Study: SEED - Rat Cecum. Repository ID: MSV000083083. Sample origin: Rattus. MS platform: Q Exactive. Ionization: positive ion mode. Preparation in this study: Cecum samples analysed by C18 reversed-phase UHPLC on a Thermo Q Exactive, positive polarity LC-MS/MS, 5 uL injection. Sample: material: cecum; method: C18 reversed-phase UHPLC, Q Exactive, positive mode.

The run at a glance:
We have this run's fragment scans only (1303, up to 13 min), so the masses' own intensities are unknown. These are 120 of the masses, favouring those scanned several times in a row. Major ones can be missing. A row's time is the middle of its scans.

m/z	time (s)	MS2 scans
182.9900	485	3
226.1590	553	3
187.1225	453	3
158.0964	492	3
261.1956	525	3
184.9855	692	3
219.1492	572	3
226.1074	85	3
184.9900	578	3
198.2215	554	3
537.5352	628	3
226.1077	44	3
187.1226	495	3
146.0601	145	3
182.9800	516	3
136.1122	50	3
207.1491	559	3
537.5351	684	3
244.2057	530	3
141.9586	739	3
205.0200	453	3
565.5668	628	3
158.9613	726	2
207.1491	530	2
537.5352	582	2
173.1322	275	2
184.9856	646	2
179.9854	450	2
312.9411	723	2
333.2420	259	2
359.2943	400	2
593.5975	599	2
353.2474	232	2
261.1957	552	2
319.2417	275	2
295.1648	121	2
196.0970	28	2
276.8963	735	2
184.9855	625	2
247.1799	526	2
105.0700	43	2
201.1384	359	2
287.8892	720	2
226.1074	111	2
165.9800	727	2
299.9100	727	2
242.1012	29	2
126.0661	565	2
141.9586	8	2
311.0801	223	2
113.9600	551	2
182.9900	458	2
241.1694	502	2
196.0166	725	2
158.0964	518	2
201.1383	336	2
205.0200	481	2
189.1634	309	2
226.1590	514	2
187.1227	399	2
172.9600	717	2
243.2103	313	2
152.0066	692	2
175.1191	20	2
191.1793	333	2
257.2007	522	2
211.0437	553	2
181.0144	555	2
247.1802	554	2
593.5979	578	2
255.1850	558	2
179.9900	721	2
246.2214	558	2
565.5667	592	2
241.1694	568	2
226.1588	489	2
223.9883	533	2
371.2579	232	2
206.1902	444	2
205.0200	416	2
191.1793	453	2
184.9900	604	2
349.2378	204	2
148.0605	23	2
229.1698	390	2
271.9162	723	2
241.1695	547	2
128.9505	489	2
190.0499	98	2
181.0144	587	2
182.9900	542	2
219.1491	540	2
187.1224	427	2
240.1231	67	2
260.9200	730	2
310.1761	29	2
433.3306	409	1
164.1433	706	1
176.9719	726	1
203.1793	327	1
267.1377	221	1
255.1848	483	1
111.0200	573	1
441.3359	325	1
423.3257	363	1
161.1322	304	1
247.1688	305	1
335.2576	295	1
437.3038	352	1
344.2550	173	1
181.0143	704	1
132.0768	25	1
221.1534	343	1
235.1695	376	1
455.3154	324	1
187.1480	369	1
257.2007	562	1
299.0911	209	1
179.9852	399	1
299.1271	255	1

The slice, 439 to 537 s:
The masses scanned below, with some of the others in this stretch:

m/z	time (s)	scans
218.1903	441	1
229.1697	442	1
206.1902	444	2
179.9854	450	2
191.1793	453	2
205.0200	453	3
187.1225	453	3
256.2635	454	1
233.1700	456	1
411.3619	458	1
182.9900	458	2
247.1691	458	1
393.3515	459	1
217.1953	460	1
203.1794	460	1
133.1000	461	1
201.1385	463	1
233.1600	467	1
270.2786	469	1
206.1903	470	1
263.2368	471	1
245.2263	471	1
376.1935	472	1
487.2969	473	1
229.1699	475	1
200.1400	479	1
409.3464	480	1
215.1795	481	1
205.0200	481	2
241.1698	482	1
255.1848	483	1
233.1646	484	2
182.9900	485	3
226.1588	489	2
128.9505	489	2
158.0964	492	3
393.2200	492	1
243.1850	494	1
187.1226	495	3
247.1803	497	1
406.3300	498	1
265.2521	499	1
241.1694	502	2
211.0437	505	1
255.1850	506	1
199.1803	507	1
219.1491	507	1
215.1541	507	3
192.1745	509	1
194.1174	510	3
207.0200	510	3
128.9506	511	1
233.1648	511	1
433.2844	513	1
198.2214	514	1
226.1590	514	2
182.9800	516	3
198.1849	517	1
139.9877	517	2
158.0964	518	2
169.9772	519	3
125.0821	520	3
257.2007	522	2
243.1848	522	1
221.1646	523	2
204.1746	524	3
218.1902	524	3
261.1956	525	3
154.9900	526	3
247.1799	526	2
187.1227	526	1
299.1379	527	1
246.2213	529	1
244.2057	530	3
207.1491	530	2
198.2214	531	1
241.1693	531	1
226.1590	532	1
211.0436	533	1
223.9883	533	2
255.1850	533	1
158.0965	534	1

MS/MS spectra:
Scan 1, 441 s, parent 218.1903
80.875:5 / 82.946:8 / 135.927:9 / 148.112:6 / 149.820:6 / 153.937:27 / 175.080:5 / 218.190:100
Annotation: Tentative composition C15H24N+. This scan alone may not settle the call.

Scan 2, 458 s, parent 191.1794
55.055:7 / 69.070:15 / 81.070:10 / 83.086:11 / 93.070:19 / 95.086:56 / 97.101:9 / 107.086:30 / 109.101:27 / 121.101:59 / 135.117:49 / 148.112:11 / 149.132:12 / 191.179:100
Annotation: The ion is C14H23+. Estimated probability 1.00.
Assigned peaks:
- 191.179 = precursor
- 149.132 = C11H17+
- 135.117 = C10H15+
- 121.101 = C9H13+
- 109.101 = C8H13+
- 107.086 = C8H11+
- 97.101 = C7H13+
- 95.086 = C7H11+
- 93.070 = C7H9+
- 83.086 = C6H11+
- 81.070 = C6H9+
- 69.070 = C5H9+
- 55.055 = C4H7+

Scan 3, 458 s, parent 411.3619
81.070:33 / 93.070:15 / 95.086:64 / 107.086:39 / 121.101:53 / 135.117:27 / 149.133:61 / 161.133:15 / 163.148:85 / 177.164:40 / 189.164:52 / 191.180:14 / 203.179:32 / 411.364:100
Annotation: The ion is C29H47O+. Estimated probability 1.00. Class: Prenol lipids.
Assigned peaks:
- 411.364 = precursor
- 203.179 = C15H23+
- 191.180 = C14H23+
- 189.164 = C14H21+
- 177.164 = C13H21+
- 163.148 = C12H19+
- 161.133 = C12H17+
- 149.133 = C11H17+
- 135.117 = C10H15+
- 121.101 = C9H13+
- 107.086 = C8H11+
- 95.086 = C7H11+
- 93.070 = C7H9+
- 81.070 = C6H9+

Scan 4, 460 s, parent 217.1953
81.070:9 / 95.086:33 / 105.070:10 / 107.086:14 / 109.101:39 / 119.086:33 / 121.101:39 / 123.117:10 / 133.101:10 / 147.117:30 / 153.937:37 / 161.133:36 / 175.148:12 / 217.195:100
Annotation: The ion is C16H25+. Estimated probability 1.00.
Assigned peaks:
- 217.195 = precursor
- 175.148 = C13H19+
- 161.133 = C12H17+
- 147.117 = C11H15+
- 133.101 = C10H13+
- 123.117 = C9H15+
- 121.101 = C9H13+
- 119.086 = C9H11+
- 109.101 = C8H13+
- 107.086 = C8H11+
- 105.070 = C8H9+
- 95.086 = C7H11+
- 81.070 = C6H9+

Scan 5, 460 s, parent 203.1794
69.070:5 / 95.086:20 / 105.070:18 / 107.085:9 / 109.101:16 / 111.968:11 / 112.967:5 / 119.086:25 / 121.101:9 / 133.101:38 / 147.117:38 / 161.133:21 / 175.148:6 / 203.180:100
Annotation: The ion is C15H23+. Estimated probability 1.00.
Assigned peaks:
- 203.180 = precursor
- 175.148 = C13H19+
- 161.133 = C12H17+
- 147.117 = C11H15+
- 133.101 = C10H13+
- 121.101 = C9H13+
- 119.086 = C9H11+
- 109.101 = C8H13+
- 107.085 = C8H11+
- 105.070 = C8H9+
- 95.086 = C7H11+
- 69.070 = C5H9+

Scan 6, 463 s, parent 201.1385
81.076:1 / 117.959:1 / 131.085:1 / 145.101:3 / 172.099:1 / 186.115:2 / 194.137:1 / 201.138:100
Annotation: The ion is C13H17N2+. Estimated probability 0.96.
Assigned peaks:
- 201.138 = precursor
- 186.115 = C12H14N2+•
- 172.099 = C11H12N2+•
- 145.101 = C11H13+
- 131.085 = C10H11+

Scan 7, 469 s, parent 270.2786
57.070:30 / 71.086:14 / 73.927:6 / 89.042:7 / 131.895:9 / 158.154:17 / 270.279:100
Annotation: C17H36NO+; most likely C17H35NO as [M+H]+. No structure assigned. Estimated probability 0.94.
Assigned peaks:
- 270.279 = precursor
- 158.154 = C9H20NO+
- 71.086 = C5H11+
- 57.070 = C4H9+
Ranked candidates for C17H35NO [M+H]+:
- N,N-bis(2-ethylhexyl)formamide, CCCCC(CC)CN(C=O)CC(CC)CCCC 28%
- N,N-dioctylformamide, CCCCCCCCN(C=O)CCCCCCCC 6%
- N-octylnonanamide, CCCCCCCCNC(=O)CCCCCCCC 4%
- none of these 62%

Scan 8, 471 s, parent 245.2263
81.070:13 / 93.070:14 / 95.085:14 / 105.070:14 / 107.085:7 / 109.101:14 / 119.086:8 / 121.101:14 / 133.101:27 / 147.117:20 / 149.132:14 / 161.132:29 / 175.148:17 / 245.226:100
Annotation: The ion is C18H29+. Estimated probability 1.00.
Assigned peaks:
- 245.226 = precursor
- 175.148 = C13H19+
- 161.132 = C12H17+
- 149.132 = C11H17+
- 147.117 = C11H15+
- 133.101 = C10H13+
- 121.101 = C9H13+
- 119.086 = C9H11+
- 109.101 = C8H13+
- 107.085 = C8H11+
- 105.070 = C8H9+
- 95.085 = C7H11+
- 93.070 = C7H9+
- 81.070 = C6H9+

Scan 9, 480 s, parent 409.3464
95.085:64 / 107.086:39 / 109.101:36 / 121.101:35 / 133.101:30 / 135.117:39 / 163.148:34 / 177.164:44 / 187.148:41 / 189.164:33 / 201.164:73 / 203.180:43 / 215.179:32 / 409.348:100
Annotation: The ion is C29H45O+. Estimated probability 0.99.
Assigned peaks:
- 409.348 = precursor
- 215.179 = C16H23+
- 203.180 = C15H23+
- 201.164 = C15H21+
- 189.164 = C14H21+
- 187.148 = C14H19+
- 177.164 = C13H21+
- 163.148 = C12H19+
- 135.117 = C10H15+
- 133.101 = C10H13+
- 121.101 = C9H13+
- 109.101 = C8H13+
- 107.086 = C8H11+
- 95.085 = C7H11+

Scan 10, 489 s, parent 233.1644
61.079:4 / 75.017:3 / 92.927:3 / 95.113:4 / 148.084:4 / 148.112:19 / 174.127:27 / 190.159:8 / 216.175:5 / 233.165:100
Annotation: The ion is C14H21N2O+. Estimated probability 0.99.
Assigned peaks:
- 233.165 = precursor
- 190.159 = C13H20N+
- 174.127 = C12H16N+
- 148.112 = C10H14N+

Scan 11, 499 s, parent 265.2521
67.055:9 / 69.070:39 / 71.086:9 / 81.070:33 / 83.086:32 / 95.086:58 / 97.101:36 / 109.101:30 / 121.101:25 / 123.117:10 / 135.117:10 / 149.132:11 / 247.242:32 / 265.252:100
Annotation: FA 18:1, C18H34O2, [M+H-H2O]+ (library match).
Assigned peaks:
- 265.252 = precursor
- 247.242 = C18H31+
- 149.132 = C11H17+
- 135.117 = C10H15+
- 123.117 = C9H15+
- 121.101 = C9H13+
- 109.101 = C8H13+
- 97.101 = C7H13+
- 95.086 = C7H11+
- 83.086 = C6H11+
- 81.070 = C6H9+
- 71.086 = C5H11+
- 69.070 = C5H9+
- 67.055 = C5H7+

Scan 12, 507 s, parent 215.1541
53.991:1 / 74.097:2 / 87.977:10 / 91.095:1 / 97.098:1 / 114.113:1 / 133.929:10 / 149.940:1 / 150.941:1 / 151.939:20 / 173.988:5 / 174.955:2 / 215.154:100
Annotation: Likely inorganic or metal-containing ion. Estimated probability 0.80.

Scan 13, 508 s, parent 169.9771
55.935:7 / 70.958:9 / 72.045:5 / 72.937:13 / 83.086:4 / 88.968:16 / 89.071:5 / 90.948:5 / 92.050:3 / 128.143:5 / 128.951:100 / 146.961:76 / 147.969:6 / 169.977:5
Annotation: Likely inorganic or metal-containing ion. Estimated probability 0.80.

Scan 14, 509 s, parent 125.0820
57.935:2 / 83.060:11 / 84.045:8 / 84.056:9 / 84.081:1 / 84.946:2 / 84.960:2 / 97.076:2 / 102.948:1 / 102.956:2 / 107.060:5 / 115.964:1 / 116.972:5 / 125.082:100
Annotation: Tentative composition C5H9N4+.

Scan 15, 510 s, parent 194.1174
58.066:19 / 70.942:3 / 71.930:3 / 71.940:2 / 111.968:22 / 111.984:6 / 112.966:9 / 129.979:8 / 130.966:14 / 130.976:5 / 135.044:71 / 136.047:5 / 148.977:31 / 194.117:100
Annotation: C11H16NO2+; most likely C11H16NO2 as [M]+. No structure assigned. Estimated probability 0.74.
Assigned peaks:
- 194.117 = precursor
- 135.044 = C8H7O2+
- 58.066 = C3H8N+
Ranked candidates for C11H16NO2 [M]+:
- (4-carboxyphenyl)methyl-trimethylazanium, C[N+](C)(C)Cc1ccc(C(=O)O)cc1 53%
- none of these 47%

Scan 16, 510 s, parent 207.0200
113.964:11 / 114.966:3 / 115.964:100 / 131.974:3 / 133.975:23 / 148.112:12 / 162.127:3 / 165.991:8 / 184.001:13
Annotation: Likely inorganic or metal-containing ion. Estimated probability 0.80.

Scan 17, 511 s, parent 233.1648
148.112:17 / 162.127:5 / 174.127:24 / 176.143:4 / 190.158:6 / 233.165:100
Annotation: C14H21N2O+; most likely C14H20N2O as [M+H]+. No structure assigned. Estimated probability 0.80.
Assigned peaks:
- 233.165 = precursor
- 190.158 = C13H20N+
- 176.143 = C12H18N+
- 174.127 = C12H16N+
- 162.127 = C11H16N+
- 148.112 = C10H14N+

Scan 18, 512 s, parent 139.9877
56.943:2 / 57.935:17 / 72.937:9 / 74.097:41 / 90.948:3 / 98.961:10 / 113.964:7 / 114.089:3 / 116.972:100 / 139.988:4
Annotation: Likely inorganic or metal-containing ion. Estimated probability 0.80.

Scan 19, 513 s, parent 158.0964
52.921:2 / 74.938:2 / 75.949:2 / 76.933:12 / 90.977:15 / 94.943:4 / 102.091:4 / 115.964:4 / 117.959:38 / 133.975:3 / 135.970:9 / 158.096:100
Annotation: Likely inorganic or metal-containing ion. Estimated probability 0.80.

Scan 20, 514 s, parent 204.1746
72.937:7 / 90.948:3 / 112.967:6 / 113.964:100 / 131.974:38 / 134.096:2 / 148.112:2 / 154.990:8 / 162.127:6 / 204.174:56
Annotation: Tentative composition C14H22N+. This spectrum alone may not be enough to confirm it. Some main peaks are unassigned, so the spectrum may be mixed.

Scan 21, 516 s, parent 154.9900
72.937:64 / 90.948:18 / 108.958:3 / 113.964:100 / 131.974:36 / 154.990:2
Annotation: Likely inorganic or metal-containing ion. Estimated probability 0.80.

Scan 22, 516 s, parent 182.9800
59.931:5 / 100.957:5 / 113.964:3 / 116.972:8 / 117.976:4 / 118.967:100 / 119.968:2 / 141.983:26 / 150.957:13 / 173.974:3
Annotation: Likely inorganic or metal-containing ion. Estimated probability 0.80.

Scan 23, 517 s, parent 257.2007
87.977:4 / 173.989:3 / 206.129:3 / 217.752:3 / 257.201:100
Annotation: Tentative composition C17H25N2+. This ion alone may not settle the call.

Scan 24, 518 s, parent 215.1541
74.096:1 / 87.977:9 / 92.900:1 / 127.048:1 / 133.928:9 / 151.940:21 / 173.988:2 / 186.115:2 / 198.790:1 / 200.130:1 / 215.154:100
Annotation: Likely inorganic or metal-containing ion. Estimated probability 0.80.

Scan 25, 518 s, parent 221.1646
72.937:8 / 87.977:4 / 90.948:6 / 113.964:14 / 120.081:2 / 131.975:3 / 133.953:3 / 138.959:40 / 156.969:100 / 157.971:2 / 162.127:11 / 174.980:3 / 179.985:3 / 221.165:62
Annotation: Likely inorganic or metal-containing ion. Estimated probability 0.80.

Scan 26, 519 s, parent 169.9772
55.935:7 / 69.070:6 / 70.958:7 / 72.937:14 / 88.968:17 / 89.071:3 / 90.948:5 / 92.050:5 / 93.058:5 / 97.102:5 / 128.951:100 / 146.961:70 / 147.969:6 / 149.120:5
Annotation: Likely inorganic or metal-containing ion. Estimated probability 0.80.

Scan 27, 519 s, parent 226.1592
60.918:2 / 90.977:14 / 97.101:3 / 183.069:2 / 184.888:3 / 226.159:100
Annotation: Tentative composition C16H20N+. This scan alone may not settle the call.

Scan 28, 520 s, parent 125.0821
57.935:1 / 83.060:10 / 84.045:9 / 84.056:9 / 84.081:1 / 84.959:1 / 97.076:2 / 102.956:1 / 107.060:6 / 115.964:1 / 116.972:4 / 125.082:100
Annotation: Tentative composition C5H9N4+.

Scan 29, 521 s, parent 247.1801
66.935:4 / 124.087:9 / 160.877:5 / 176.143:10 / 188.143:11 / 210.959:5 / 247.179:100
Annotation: Tentative composition C15H23N2O+. This scan alone may not settle the call.

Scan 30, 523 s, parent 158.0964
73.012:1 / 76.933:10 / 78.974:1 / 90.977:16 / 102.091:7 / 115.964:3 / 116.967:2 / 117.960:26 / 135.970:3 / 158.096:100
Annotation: Likely inorganic or metal-containing ion. This scan alone may not settle the call. Estimated probability 0.78.

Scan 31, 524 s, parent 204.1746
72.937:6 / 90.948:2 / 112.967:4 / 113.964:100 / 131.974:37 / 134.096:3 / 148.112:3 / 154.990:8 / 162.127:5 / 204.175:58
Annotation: Tentative composition C14H22N+. This spectrum alone may not be enough to confirm it. Some main peaks are unassigned, so the spectrum may be mixed.

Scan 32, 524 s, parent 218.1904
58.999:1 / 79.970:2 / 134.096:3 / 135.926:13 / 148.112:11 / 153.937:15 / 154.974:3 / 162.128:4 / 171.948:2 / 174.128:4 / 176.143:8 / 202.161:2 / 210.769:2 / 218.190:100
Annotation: Tentative composition C15H24N+.

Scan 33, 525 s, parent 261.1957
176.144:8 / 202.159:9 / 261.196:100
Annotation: Tentative composition C16H25N2O+. Estimated probability 0.74.
Assigned peaks:
- 261.196 = precursor
- 202.159 = C14H20N+
- 176.144 = C12H18N+
Ranked candidates for C16H24N2O [M+H]+:
- N-[2-(4-benzylpiperidin-1-yl)ethyl]acetamide, CC(=O)NCCN1CCC(Cc2ccccc2)CC1 10%
- none of these 90%

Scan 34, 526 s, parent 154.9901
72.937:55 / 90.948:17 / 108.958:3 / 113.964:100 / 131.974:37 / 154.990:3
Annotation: Likely inorganic or metal-containing ion. Estimated probability 0.80.

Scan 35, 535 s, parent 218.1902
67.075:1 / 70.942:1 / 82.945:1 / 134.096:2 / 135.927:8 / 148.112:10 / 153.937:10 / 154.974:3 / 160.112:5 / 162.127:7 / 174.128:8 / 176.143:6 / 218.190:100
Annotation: Tentative composition C15H24N+. Estimated probability 0.63.
Assigned peaks:
- 218.190 = precursor
- 176.143 = C12H18N+
- 174.128 = C12H16N+
- 162.127 = C11H16N+
- 160.112 = C11H14N+
- 148.112 = C10H14N+
- 134.096 = C9H12N+
Ranked candidates for C15H23N [M+H]+:
- 3,5,5,8,8-pentamethyl-6,7-dihydronaphthalen-2-amine, Cc1cc2c(cc1N)C(C)(C)CCC2(C)C 21%
- Myrmicarin 217, CCCc1c(CC)c2n3c1CCC3CCC2 15%
- none of these 64%

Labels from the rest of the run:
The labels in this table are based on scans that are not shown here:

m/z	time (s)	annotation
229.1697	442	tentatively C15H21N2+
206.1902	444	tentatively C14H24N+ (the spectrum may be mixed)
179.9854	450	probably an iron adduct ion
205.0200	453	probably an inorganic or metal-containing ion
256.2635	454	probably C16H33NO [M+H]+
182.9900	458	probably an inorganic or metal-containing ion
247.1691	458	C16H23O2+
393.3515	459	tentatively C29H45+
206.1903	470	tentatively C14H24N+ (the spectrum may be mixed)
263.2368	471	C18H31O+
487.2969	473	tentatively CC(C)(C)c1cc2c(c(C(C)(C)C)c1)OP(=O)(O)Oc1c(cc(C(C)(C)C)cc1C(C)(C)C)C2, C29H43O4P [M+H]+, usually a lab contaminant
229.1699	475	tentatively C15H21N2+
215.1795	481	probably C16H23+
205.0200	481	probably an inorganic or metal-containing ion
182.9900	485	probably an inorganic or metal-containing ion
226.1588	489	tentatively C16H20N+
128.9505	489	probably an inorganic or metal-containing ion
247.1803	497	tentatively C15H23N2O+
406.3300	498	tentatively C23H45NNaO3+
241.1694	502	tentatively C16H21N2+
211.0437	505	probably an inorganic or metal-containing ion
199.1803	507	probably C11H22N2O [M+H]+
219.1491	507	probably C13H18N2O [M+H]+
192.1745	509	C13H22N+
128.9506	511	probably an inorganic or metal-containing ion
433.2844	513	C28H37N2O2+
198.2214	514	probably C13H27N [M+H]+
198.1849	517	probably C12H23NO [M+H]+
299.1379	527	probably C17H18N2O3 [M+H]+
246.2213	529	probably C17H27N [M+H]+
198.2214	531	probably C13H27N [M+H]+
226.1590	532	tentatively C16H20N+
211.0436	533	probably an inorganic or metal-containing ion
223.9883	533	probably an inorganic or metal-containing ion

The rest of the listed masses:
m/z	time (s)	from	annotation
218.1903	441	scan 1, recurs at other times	tentatively C15H24N+ (perhaps background, or a peak's tail)
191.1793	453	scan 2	C14H23+
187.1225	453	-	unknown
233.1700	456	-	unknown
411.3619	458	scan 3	C29H47O+
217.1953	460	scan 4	C16H25+
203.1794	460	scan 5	C15H23+
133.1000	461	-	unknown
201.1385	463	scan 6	C13H17N2+
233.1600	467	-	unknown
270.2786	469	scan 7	probably C17H35NO [M+H]+
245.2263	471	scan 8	C18H29+
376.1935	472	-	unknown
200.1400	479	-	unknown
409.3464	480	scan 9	C29H45O+
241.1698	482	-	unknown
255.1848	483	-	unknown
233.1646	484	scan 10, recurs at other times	C14H21N2O+ (perhaps background, or a peak's tail)
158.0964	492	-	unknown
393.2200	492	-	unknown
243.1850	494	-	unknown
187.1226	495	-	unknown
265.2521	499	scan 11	putatively FA 18:1, C18H34O2 [M+H-H2O]+
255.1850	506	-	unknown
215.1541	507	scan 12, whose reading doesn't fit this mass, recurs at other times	unknown (perhaps background, or a peak's tail)
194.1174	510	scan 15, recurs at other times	probably C11H16NO2 [M]+ (perhaps background, or a peak's tail)
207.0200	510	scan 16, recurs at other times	probably an inorganic or metal-containing ion (perhaps background, or a peak's tail)
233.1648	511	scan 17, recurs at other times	probably C14H20N2O [M+H]+ (perhaps background, or a peak's tail)
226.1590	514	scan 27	tentatively C16H20N+
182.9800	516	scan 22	probably an inorganic or metal-containing ion
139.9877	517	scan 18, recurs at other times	probably an inorganic or metal-containing ion (perhaps background, or a peak's tail)
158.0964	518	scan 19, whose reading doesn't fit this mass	unknown
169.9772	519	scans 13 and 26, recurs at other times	probably an inorganic or metal-containing ion (perhaps background, or a peak's tail)
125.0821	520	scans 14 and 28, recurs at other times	tentatively C5H9N4+ (perhaps background, or a peak's tail)
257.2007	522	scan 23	tentatively C17H25N2+
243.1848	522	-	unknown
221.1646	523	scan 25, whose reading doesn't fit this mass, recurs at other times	unknown (perhaps background, or a peak's tail)
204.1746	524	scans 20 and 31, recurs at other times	tentatively C14H22N+ (the spectrum may be mixed) (perhaps background, or a peak's tail)
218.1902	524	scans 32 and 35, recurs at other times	tentatively C15H24N+ (perhaps background, or a peak's tail)
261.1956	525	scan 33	tentatively C16H25N2O+
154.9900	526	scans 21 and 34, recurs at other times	probably an inorganic or metal-containing ion (perhaps background, or a peak's tail)
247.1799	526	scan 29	tentatively C15H23N2O+
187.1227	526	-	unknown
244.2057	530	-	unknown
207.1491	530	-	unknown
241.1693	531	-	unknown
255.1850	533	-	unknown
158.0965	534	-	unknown